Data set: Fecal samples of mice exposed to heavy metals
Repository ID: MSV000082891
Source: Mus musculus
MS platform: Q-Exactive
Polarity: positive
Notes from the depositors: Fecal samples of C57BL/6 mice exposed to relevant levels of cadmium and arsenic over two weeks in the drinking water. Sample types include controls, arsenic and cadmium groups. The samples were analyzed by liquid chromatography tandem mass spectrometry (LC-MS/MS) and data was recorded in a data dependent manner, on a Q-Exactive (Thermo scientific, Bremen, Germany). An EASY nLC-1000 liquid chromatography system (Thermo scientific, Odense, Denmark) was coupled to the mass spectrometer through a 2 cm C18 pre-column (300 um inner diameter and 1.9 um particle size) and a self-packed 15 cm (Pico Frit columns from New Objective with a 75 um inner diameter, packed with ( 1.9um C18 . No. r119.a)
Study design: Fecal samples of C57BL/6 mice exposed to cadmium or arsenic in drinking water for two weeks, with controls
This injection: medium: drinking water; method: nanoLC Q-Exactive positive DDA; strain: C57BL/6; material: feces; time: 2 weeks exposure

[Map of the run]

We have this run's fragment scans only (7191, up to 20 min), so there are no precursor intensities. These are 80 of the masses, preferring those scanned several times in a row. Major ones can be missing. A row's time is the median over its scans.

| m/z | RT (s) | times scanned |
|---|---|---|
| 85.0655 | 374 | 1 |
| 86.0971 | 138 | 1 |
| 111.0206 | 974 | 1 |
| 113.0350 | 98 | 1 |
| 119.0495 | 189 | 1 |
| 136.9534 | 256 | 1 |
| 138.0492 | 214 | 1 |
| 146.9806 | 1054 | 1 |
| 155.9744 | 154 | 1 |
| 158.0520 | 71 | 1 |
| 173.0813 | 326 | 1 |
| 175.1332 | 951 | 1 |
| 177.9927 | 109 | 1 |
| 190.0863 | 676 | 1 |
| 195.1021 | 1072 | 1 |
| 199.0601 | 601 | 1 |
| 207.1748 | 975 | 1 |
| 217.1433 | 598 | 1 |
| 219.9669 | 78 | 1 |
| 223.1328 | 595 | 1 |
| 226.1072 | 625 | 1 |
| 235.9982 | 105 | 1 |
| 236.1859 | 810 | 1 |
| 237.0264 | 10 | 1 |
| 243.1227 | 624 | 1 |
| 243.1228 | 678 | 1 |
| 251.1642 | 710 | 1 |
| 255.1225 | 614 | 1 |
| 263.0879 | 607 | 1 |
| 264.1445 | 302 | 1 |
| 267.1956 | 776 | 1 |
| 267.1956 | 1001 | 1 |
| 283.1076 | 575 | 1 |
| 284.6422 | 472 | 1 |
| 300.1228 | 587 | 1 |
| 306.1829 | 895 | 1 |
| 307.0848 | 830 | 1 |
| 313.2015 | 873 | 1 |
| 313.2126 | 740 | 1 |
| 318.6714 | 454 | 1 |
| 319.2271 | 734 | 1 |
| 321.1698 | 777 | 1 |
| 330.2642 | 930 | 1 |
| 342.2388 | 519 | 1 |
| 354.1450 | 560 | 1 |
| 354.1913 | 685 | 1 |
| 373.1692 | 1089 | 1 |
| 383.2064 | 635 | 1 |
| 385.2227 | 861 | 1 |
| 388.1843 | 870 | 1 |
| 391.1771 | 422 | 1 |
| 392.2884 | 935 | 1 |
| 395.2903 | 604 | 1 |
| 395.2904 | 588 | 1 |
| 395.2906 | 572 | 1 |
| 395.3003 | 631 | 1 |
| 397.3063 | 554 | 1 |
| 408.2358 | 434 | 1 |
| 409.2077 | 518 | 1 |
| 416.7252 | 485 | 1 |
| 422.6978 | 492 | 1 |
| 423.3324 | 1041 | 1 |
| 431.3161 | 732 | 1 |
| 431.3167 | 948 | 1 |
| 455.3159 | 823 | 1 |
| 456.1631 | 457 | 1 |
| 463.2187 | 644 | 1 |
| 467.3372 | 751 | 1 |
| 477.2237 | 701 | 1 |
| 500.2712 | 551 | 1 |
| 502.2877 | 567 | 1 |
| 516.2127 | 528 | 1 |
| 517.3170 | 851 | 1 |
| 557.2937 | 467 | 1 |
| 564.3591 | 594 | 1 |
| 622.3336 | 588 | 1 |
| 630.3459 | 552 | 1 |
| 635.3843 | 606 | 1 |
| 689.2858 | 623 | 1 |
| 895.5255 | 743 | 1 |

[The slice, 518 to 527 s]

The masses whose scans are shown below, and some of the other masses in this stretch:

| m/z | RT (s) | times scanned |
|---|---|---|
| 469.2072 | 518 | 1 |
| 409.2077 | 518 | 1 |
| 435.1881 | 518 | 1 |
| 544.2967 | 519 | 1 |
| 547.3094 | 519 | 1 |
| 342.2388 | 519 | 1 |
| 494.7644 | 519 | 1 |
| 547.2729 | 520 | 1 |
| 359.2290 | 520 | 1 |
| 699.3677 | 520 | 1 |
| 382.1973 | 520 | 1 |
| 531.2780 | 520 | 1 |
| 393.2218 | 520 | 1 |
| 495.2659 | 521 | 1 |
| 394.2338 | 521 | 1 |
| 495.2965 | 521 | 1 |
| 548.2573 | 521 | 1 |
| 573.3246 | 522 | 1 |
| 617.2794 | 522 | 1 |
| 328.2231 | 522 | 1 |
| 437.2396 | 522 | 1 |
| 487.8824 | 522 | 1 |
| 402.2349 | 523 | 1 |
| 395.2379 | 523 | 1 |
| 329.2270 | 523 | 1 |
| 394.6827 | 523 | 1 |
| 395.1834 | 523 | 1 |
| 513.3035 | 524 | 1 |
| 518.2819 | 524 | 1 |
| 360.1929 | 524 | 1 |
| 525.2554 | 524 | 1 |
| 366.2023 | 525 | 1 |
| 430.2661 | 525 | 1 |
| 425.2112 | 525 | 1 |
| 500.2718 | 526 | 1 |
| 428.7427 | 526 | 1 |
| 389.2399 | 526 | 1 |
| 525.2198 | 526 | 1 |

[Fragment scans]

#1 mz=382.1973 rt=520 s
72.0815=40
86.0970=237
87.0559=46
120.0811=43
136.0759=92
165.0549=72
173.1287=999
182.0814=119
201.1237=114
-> Likely formula C18H27N3O6 ([M+H]+, ion C18H28N3O6+). Likely class: Polypeptides.
Peak assignments:
- 72.0815 C4H10N+
- 86.0970 C5H12N+
- 87.0559 C3H7N2O+
- 120.0811 C8H10N+
- 136.0759 C8H10NO+
- 165.0549 C9H9O3+
- 173.1287 C8H17N2O2+
- 182.0814 C9H12NO3+
- 201.1237 C9H17N2O3+

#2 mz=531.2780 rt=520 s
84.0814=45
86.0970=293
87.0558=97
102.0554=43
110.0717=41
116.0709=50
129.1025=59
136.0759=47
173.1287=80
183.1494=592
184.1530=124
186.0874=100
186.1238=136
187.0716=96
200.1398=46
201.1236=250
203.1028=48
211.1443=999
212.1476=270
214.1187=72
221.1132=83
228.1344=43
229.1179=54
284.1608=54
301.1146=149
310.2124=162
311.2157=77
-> Likely formula C22H38N6O9 ([M+H]+, ion C22H39N6O9+). This scan alone may not settle the call.
Peak assignments:
- 84.0814 C5H10N+
- 86.0970 C5H12N+
- 87.0558 C3H7N2O+
- 102.0554 C4H8NO2+
- 110.0717 C5H8N3+
- 116.0709 C5H10NO2+
- 129.1025 C6H13N2O+
- 136.0759 C8H10NO+
- 173.1287 C8H17N2O2+
- 183.1494 C10H19N2O+
- 186.0874 C7H12N3O3+
- 186.1238 C8H16N3O2+
- 187.0716 C7H11N2O4+
- 200.1398 C9H18N3O2+
- 201.1236 C9H17N2O3+
- 203.1028 C8H15N2O4+
- 211.1443 C11H19N2O2+
- 214.1187 C9H16N3O3+
- 221.1132 C8H17N2O5+
- 228.1344 C10H18N3O3+
- 284.1608 C13H22N3O4+
- 301.1146 C11H17N4O6+

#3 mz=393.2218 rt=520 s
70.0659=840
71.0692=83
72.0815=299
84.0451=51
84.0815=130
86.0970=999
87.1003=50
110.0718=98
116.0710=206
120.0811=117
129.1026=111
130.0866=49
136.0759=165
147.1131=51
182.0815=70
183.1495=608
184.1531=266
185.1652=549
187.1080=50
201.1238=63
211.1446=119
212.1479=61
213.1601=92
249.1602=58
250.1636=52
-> Small ions: 147.1131 C6H15N2O2+, 120.0811 C8H10N+, 116.0710 C5H10NO2+, 110.0718 C5H8N3+, 86.0970 C5H12N+, 84.0815 C5H10N+, 84.0451 C4H6NO+, 72.0815 C4H10N+, 70.0659 C4H8N+. Candidate ion formulas, none certain: C21H33N2O3S+, score 0.14. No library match.

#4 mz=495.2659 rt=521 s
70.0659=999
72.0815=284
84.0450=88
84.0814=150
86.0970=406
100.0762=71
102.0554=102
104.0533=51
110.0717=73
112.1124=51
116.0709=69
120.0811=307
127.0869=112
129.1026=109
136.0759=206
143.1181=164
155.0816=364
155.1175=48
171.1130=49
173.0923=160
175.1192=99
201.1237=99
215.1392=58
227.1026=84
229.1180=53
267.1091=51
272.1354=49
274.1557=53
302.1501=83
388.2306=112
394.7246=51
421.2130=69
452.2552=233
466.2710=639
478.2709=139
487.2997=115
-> Small ions: 173.0923 C7H13N2O3+, 120.0811 C8H10N+, 116.0709 C5H10NO2+, 112.1124 C7H14N+, 110.0717 C5H8N3+, 102.0554 C4H8NO2+, 100.0762 C5H10NO+, 86.0970 C5H12N+, 84.0814 C5H10N+, 84.0450 C4H6NO+, 72.0815 C4H10N+, 70.0659 C4H8N+. No confident formula. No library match.

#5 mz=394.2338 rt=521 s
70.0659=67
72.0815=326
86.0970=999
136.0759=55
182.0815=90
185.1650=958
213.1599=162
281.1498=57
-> Tentatively Leu-Val-Tyr, CC(C)CC(N)C(=O)NC(C(=O)NC(Cc1ccc(O)cc1)C(=O)O)C(C)C or a related isomer (C20H31N3O5, [M+H]+). Likely class: Polypeptides.
Peak assignments:
- 70.0659 C4H8N+
- 72.0815 C4H10N+
- 86.0970 C5H12N+
- 136.0759 C8H10NO+
- 182.0815 C9H12NO3+
- 185.1650 C10H21N2O+
- 213.1599 C11H21N2O2+
- 281.1498 C14H21N2O4+
Structure candidates for C20H31N3O5 [M+H]+, most likely first:
- Leu-Val-Tyr, CC(C)CC(N)C(=O)NC(C(=O)NC(Cc1ccc(O)cc1)C(=O)O)C(C)C 41%
- Ile-Val-Tyr, CCC(C)C(N)C(=O)NC(C(=O)NC(Cc1ccc(O)cc1)C(=O)O)C(C)C 12%
- none of these 47%

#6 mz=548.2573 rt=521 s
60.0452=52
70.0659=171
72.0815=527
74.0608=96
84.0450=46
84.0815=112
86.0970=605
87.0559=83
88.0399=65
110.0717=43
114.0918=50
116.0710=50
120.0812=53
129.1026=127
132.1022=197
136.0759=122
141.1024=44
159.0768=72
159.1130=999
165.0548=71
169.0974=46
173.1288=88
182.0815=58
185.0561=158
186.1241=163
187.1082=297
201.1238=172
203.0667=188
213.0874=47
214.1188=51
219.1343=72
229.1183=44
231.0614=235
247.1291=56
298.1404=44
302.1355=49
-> Tentatively CC(C)CC(NC(=O)C(N)CC(=O)O)C(=O)NC(C(=O)NC(CC(=O)O)C(=O)NC(CO)C(=O)O)C(C)C or a related isomer (C22H37N5O11, [M+H]+).
Peak assignments:
- 60.0452 C2H6NO+
- 70.0659 C4H8N+
- 72.0815 C4H10N+
- 74.0608 C3H8NO+
- 84.0450 C4H6NO+
- 84.0815 C5H10N+
- 86.0970 C5H12N+
- 87.0559 C3H7N2O+
- 88.0399 C3H6NO2+
- 110.0717 C5H8N3+
- 114.0918 C6H12NO+
- 116.0710 C5H10NO2+
- 120.0812 C8H10N+
- 129.1026 C6H13N2O+
- 132.1022 C6H14NO2+
- 136.0759 C8H10NO+
- 141.1024 C7H13N2O+
- 159.0768 C6H11N2O3+
- 159.1130 C7H15N2O2+
- 165.0548 C9H9O3+
- 169.0974 C8H13N2O2+
- 173.1288 C8H17N2O2+
- 182.0815 C9H12NO3+
- 185.0561 C7H9N2O4+
- 186.1241 C8H16N3O2+
- 187.1082 C8H15N2O3+
- 201.1238 C9H17N2O3+
- 203.0667 C7H11N2O5+
- 213.0874 C9H13N2O4+
- 214.1188 C9H16N3O3+
- 219.1343 C9H19N2O4+
- 231.0614 C8H11N2O6+
- 247.1291 C10H19N2O5+
- 298.1404 C13H20N3O5+
- 302.1355 C12H20N3O6+

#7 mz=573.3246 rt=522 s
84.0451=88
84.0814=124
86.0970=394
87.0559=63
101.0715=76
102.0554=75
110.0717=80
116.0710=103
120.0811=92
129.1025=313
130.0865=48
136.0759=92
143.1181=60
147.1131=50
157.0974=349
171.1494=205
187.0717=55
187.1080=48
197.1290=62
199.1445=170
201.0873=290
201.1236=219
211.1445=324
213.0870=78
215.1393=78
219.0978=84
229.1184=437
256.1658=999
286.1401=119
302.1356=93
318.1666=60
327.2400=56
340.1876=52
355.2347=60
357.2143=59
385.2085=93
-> Small ions: 147.1131 C6H15N2O2+, 120.0811 C8H10N+, 116.0710 C5H10NO2+, 110.0717 C5H8N3+, 102.0554 C4H8NO2+, 101.0715 C4H9N2O+, 87.0559 C3H7N2O+, 86.0970 C5H12N+, 84.0814 C5H10N+, 84.0451 C4H6NO+. Candidate ion formulas, none certain: C25H45N6O9+, score 0.15. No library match.

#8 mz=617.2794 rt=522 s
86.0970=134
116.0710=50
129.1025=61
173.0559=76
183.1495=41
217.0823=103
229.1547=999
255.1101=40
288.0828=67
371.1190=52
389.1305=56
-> Small ions: 173.0559 C6H9N2O4+, 116.0710 C5H10NO2+, 86.0970 C5H12N+. No confident formula. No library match.

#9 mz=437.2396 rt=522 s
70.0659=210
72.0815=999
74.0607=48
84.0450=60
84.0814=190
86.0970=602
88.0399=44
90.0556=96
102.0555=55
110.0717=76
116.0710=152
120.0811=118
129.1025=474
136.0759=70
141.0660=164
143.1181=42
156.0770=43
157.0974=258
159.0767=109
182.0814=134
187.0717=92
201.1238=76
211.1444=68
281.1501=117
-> Small ions: 159.0767 C6H11N2O3+, 141.0660 C6H9N2O2+, 120.0811 C8H10N+, 116.0710 C5H10NO2+, 110.0717 C5H8N3+, 102.0555 C4H8NO2+, 90.0556 C3H8NO2+, 86.0970 C5H12N+, 84.0814 C5H10N+, 84.0450 C4H6NO+, 72.0815 C4H10N+, 70.0659 C4H8N+. Candidate ion formulas, none certain: C21H33N4O6+, score 0.18. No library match.

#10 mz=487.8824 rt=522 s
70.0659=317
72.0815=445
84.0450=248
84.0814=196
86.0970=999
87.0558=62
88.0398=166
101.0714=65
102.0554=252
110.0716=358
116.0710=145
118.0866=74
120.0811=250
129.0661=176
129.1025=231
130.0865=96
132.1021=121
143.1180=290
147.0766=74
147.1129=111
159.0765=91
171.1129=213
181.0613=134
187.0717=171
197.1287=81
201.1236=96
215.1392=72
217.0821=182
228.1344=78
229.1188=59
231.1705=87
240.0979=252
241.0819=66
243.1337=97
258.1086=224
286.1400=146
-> Small ions: 159.0765 C6H11N2O3+, 147.1129 C6H15N2O2+, 147.0766 C5H11N2O3+, 129.0661 C5H9N2O2+, 120.0811 C8H10N+, 118.0866 C5H12NO2+, 116.0710 C5H10NO2+, 110.0716 C5H8N3+, 102.0554 C4H8NO2+, 101.0714 C4H9N2O+, 88.0398 C3H6NO2+, 87.0558 C3H7N2O+, 86.0970 C5H12N+, 84.0814 C5H10N+, 84.0450 C4H6NO+, 72.0815 C4H10N+, 70.0659 C4H8N+. No confident formula. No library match.

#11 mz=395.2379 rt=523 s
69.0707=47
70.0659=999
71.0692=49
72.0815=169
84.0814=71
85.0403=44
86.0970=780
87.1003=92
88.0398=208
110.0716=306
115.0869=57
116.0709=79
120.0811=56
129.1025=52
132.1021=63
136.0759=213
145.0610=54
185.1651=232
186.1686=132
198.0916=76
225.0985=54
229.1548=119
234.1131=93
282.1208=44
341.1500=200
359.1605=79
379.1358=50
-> Ion formula probably C20H32N3O5+. What was isolated is the M+1 isotope of that ion.

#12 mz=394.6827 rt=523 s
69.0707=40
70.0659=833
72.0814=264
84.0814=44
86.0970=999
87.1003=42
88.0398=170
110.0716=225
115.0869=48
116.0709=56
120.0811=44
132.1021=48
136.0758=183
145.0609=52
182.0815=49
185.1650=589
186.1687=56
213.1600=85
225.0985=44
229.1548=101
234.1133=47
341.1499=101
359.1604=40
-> Small ions: 145.0609 C5H9N2O3+, 116.0709 C5H10NO2+, 110.0716 C5H8N3+, 88.0398 C3H6NO2+, 86.0970 C5H12N+, 72.0814 C4H10N+, 70.0659 C4H8N+. No confident formula. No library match.

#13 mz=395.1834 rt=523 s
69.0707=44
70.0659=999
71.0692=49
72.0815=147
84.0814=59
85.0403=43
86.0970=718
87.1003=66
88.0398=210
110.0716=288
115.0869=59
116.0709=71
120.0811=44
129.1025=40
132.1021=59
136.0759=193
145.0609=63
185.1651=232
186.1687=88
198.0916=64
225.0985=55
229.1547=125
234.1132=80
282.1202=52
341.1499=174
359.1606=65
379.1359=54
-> Small ions: 145.0609 C5H9N2O3+, 116.0709 C5H10NO2+, 115.0869 C5H11N2O+, 110.0716 C5H8N3+, 88.0398 C3H6NO2+, 86.0970 C5H12N+, 84.0814 C5H10N+, 72.0815 C4H10N+, 70.0659 C4H8N+. Candidate ion formulas, none certain: C20H23N6O3+, score 0.16. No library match.

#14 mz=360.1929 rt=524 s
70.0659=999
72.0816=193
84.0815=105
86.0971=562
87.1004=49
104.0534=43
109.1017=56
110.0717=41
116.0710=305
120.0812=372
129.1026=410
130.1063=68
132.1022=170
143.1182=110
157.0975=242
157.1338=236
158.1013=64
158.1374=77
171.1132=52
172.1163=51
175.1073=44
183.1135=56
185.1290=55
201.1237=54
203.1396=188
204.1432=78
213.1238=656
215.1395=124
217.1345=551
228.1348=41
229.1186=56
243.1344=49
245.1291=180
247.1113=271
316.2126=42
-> Tentatively Phe-Pro-Pro, NC(Cc1ccccc1)C(=O)N1CCCC1C(=O)N1CCCC1C(=O)O or a related isomer (C19H25N3O4, [M+H]+). Likely class: Polypeptides.
Peak assignments:
- 70.0659 C4H8N+
- 72.0816 C4H10N+
- 84.0815 C5H10N+
- 86.0971 C5H12N+
- 109.1017 C8H13+
- 110.0717 C5H8N3+
- 116.0710 C5H10NO2+
- 120.0812 C8H10N+
- 129.1026 C6H13N2O+
- 132.1022 C6H14NO2+
- 143.1182 C7H15N2O+
- 157.0975 C7H13N2O2+
- 157.1338 C8H17N2O+
- 171.1132 C8H15N2O2+
- 183.1135 C9H15N2O2+
- 185.1290 C9H17N2O2+
- 201.1237 C9H17N2O3+
- 203.1396 C9H19N2O3+
- 213.1238 C10H17N2O3+
- 215.1395 C10H19N2O3+
- 217.1345 C13H17N2O+
- 228.1348 C10H18N3O3+
- 229.1186 C10H17N2O4+
- 243.1344 C11H19N2O4+
- 245.1291 C14H17N2O2+
- 247.1113 C16H13N3+•

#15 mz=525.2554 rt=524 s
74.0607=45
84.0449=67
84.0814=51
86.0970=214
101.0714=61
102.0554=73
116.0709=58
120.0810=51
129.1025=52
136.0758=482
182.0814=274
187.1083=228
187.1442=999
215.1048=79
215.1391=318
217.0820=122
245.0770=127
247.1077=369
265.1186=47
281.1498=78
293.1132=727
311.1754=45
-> Small ions: 120.0810 C8H10N+, 116.0709 C5H10NO2+, 102.0554 C4H8NO2+, 101.0714 C4H9N2O+, 86.0970 C5H12N+, 84.0814 C5H10N+, 84.0449 C4H6NO+. No confident formula. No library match.

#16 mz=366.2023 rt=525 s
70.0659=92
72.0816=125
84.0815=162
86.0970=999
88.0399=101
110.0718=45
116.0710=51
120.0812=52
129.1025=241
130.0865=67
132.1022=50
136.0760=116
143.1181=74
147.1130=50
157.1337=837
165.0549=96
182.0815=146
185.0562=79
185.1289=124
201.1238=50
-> Likely formula C18H27N3O5 ([M+H]+, ion C18H28N3O5+). Likely class: Polypeptides.
Peak assignments:
- 70.0659 C4H8N+
- 72.0816 C4H10N+
- 84.0815 C5H10N+
- 86.0970 C5H12N+
- 88.0399 C3H6NO2+
- 110.0718 C5H8N3+
- 116.0710 C5H10NO2+
- 120.0812 C8H10N+
- 129.1025 C6H13N2O+
- 130.0865 C6H12NO2+
- 132.1022 C6H14NO2+
- 136.0760 C8H10NO+
- 143.1181 C7H15N2O+
- 147.1130 C6H15N2O2+
- 157.1337 C8H17N2O+
- 165.0549 C9H9O3+
- 182.0815 C9H12NO3+
- 185.0562 C7H9N2O4+
- 185.1289 C9H17N2O2+
- 201.1238 C9H17N2O3+
Structure candidates for C18H27N3O5 [M+H]+, most likely first:
- Ile-Ala-Tyr, CCC(C)C(N)C(=O)NC(C)C(=O)NC(Cc1ccc(O)cc1)C(=O)O 17%
- Ala-Ile-Tyr, CCC(C)C(NC(=O)C(C)N)C(=O)NC(Cc1ccc(O)cc1)C(=O)O 10%
- Leu-Ala-Tyr, CC(C)CC(N)C(=O)NC(C)C(=O)NC(Cc1ccc(O)cc1)C(=O)O 6%
- none of these 67%

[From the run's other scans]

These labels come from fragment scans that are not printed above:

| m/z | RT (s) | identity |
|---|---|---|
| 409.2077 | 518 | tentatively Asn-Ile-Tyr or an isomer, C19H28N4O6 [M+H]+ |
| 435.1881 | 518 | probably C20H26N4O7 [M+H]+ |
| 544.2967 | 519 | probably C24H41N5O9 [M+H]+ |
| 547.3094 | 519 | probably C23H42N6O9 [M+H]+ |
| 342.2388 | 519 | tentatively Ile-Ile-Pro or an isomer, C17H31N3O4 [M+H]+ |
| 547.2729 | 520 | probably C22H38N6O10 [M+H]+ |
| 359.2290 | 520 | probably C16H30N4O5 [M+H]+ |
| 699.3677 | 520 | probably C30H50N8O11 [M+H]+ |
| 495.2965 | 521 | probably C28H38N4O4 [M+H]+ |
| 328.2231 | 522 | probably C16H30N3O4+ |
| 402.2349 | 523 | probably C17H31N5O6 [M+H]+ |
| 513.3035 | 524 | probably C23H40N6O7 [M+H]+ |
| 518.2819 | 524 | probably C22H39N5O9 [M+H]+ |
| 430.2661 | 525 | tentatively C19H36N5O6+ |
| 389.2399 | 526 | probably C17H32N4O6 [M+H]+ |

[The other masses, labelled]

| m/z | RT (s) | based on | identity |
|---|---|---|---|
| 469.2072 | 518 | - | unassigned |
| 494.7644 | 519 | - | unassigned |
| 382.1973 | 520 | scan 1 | probably C18H27N3O6 [M+H]+ |
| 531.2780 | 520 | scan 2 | probably C22H38N6O9 [M+H]+ |
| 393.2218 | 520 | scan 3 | unassigned |
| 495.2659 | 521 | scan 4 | unassigned |
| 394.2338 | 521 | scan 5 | tentatively Leu-Val-Tyr or an isomer, C20H31N3O5 [M+H]+ |
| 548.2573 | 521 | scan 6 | tentatively CC(C)CC(NC(=O)C(N)CC(=O)O)C(=O)NC(C(=O)NC(CC(=O)O)C(=O)NC(CO)C(=O)O)C(C)C or an isomer, C22H37N5O11 [M+H]+ |
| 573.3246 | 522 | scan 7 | unassigned |
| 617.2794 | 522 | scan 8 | unassigned |
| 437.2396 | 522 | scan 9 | unassigned |
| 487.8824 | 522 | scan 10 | unassigned |
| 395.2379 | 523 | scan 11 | perhaps an isotope peak of C20H32N3O5+ |
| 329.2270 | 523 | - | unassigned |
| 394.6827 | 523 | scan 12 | unassigned |
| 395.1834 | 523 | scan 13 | unassigned |
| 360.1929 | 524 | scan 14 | tentatively Phe-Pro-Pro or an isomer, C19H25N3O4 [M+H]+ |
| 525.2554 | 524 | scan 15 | unassigned |
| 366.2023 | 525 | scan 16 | probably C18H27N3O5 [M+H]+ |
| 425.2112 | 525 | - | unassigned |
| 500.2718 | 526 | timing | probably [M+H-H2O]+ of the molecule that gives 518.2819 (C22H39N5O9) |
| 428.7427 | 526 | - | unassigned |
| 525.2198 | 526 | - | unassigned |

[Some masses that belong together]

- At 524 s, 2 masses probably come from one molecule, C22H39N5O9: 518.2819 [M+H]+ and 500.2718 [M+H-H2O]+.